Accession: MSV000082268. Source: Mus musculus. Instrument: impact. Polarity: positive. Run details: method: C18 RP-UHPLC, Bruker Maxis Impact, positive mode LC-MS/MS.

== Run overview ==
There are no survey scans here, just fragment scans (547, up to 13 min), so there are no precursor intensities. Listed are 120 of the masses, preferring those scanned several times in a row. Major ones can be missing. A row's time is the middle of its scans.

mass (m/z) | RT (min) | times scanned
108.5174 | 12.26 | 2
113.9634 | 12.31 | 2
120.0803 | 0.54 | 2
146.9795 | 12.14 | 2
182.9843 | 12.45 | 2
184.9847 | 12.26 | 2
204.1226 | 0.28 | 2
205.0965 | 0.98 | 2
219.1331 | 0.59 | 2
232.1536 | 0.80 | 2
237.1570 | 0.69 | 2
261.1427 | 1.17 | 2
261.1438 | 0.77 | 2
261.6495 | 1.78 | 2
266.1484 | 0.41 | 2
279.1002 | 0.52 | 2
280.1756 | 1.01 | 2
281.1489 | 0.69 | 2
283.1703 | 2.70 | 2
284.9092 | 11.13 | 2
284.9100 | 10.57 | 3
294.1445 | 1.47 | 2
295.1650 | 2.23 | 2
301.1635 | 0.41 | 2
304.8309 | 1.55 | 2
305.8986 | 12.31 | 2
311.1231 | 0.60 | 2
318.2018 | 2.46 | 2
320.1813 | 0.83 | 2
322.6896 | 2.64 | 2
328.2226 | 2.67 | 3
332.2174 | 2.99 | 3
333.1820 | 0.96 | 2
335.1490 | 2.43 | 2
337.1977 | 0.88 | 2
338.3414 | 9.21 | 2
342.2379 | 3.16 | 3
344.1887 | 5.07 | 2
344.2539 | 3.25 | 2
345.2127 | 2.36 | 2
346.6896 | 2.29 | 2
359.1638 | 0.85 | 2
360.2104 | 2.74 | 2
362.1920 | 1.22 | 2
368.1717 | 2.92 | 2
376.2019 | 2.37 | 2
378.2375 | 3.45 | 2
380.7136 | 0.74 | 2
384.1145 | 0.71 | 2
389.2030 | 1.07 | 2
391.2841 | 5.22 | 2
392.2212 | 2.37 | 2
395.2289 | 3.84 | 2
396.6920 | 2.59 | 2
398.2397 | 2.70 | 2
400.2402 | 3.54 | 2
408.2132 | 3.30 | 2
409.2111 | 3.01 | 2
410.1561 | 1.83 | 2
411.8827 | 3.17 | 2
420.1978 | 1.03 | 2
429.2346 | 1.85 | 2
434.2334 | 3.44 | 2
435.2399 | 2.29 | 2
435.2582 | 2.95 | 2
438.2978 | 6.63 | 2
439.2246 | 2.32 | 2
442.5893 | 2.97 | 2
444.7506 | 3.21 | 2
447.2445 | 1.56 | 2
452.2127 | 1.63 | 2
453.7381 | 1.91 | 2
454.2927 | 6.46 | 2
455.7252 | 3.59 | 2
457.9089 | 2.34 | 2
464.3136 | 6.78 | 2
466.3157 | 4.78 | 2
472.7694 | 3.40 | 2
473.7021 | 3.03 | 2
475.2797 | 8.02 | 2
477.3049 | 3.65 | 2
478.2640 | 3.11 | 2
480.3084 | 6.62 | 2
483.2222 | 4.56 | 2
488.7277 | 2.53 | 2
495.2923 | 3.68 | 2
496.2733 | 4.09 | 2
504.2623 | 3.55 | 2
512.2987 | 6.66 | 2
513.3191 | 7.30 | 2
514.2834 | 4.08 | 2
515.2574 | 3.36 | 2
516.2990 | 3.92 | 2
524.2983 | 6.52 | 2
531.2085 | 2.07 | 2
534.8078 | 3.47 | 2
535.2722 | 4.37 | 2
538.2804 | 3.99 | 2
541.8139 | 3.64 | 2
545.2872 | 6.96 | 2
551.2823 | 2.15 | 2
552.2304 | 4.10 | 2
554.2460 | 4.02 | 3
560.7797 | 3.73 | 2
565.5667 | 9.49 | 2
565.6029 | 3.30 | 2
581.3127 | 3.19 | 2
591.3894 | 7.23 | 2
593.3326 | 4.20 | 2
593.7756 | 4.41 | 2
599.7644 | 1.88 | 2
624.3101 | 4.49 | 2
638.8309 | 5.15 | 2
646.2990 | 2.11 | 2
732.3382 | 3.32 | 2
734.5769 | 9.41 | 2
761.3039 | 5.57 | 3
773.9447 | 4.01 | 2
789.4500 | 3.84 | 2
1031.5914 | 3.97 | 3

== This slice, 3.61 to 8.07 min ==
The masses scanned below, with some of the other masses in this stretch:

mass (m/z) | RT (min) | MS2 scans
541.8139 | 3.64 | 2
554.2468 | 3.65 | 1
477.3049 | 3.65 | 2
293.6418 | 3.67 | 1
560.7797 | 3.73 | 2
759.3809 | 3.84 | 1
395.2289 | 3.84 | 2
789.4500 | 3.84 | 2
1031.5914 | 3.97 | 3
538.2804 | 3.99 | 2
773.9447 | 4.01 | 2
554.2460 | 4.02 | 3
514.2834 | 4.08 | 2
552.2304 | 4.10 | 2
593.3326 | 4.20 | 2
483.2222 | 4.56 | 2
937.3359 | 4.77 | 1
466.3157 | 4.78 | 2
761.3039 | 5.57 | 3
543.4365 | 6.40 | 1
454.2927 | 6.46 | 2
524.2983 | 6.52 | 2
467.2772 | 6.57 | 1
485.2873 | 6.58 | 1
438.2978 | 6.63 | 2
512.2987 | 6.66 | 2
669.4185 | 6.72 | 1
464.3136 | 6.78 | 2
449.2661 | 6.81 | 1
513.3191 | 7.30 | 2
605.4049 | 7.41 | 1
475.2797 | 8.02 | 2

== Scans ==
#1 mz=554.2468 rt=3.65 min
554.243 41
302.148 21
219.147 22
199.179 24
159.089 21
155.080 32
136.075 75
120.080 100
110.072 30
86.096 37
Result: Low-mass fragments fit 86.096 C5H12N+. Commonly read as 86.096 (leucine or isoleucine immonium), though other structures fit. No confident formula. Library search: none.

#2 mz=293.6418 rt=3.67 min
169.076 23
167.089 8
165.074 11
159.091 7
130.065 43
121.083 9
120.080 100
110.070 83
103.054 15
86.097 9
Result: No confident formula. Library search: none.

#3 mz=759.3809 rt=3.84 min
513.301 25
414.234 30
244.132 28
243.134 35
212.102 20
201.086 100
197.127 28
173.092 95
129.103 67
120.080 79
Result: No confident formula. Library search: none.

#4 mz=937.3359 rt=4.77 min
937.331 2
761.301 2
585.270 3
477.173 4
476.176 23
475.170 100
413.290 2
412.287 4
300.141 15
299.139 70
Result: Assigned product ions: 475.170 C23H27N2O9+, 299.139 C17H19N2O3+. [M+H]+ of C45H52N4O18; a weak lead is Bilirubin diglucuronide, C=CC1=C(C)C(=Cc2[nH]c(Cc3[nH]c(C=C4NC(=O)C(C)=C4C=C)c(C)c3CCC(=O)OC3OC(C(=O)O)C(O)C(O)C3O)c(CCC(=O)OC3OC(C(=O)O)C(O)C(O)C3O)c2C)NC1=O or something close to it. Class: Tetrapyrroles and derivatives.
Structure candidates for C45H52N4O18 [M+H]+, most likely first: 0.30 Bilirubin diglucuronide, C=CC1=C(C)C(=Cc2[nH]c(Cc3[nH]c(C=C4NC(=O)C(C)=C4C=C)c(C)c3CCC(=O)OC3OC(C(=O)O)C(O)C(O)C3O)c(CCC(=O)OC3OC(C(=O)O)C(O)C(O)C3O)c2C)NC1=O | 0.04 C=CC1=C(C)C(OC(=O)C2OC(O)C(O)C(O)C2O)=NC1=Cc1[nH]c(Cc2[nH]c(C=C3N=C(OC(=O)C4OC(O)C(O)C(O)C4O)C(C=C)=C3C)c(C)c2CCC(=O)O)c(CCC(=O)O)c1C | 0.66 something else

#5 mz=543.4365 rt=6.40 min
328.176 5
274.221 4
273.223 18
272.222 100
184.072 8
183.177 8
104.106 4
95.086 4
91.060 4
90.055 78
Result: Ion formula C30H59N2O6+; adduct and structure open.

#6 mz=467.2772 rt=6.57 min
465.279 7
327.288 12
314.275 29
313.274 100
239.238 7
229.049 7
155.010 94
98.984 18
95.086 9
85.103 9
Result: Ion formula C22H44O8P+; adduct and structure open. Another ion of the same compound would help confirm this.

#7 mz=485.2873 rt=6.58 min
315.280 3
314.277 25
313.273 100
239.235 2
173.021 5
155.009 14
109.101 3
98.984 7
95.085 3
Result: Assigned product ions: 313.273 C19H37O3+, 173.021 C3H10O6P+, 155.009 C3H8O5P+. LPG 16:0, C22H45O9P, [M+H]+ (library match). The spectrum gives chain length, not branching or attachment site. Class: lysophosphatidylglycerol.

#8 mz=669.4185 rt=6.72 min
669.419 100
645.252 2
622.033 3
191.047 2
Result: Ion formula C34H62NaO11+; adduct and structure open. Another ion of the same compound would help confirm this.

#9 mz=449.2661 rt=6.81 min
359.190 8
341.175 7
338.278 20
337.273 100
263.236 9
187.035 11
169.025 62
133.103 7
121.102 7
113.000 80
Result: Assigned ions: 337.273 C21H37O3+, 187.035 C4H12O6P+, 169.025 C4H10O5P+, 113.000 CH6O4P+. [M+H]+ of C22H41O7P; a weak lead is CCCCCC=CCC=CCCCCCCCC(=O)OCC(O)COP(=O)(O)OC or something close to it. Class: Glycerophospholipids.

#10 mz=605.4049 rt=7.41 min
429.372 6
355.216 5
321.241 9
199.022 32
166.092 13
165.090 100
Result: Assigned ions: 429.372 C29H49O2+, 321.241 C20H33O3+, 165.090 C10H13O2+. Likely formula C35H56O8 ([M+H]+, ion C35H57O8+). Class: Prenol lipids.

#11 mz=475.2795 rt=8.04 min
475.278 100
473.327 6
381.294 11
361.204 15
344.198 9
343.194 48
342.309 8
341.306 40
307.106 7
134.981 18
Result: Best ion formula, uncertain: C22H45NaO7P+. A better scan would help confirm this.

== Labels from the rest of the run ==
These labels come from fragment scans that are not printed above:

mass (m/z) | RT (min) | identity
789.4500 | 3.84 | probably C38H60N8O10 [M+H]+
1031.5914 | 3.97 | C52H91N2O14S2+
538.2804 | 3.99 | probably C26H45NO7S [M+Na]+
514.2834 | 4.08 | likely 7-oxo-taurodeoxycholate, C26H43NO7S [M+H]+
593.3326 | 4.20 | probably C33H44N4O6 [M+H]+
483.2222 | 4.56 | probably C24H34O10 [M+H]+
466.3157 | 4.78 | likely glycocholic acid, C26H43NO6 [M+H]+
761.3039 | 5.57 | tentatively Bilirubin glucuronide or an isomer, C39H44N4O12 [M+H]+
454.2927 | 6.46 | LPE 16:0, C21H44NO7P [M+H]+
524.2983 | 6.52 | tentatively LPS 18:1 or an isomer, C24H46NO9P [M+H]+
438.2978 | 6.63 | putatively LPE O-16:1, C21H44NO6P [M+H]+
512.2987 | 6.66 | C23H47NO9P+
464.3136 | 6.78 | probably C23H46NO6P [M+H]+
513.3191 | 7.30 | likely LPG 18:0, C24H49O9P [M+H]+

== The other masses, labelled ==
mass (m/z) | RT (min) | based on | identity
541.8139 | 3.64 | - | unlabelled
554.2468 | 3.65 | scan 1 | unlabelled
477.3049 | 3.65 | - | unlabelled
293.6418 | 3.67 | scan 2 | unlabelled
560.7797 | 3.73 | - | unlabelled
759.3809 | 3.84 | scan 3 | unlabelled
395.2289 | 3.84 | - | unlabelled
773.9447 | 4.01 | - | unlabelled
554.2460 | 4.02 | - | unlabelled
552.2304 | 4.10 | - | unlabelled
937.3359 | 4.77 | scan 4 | tentatively Bilirubin diglucuronide or an isomer, C45H52N4O18 [M+H]+
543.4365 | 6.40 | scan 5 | probably C30H59N2O6+
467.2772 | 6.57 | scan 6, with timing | probably [M+H-H2O]+ of the molecule that gives 485.2873 (putatively LPG 16:0)
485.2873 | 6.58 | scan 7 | putatively LPG 16:0, C22H45O9P [M+H]+
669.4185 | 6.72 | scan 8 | probably C34H62NaO11+
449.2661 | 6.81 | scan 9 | tentatively CCCCCC=CCC=CCCCCCCCC(=O)OCC(O)COP(=O)(O)OC or an isomer, C22H41O7P [M+H]+
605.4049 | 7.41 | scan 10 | probably C35H56O8 [M+H]+
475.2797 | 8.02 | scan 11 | tentatively C22H45NaO7P+

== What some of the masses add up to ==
- At 6.58 min, 2 masses probably come from one molecule, putatively LPG 16:0 (C22H45O9P): 485.2873 [M+H]+ and 467.2772 [M+H-H2O]+.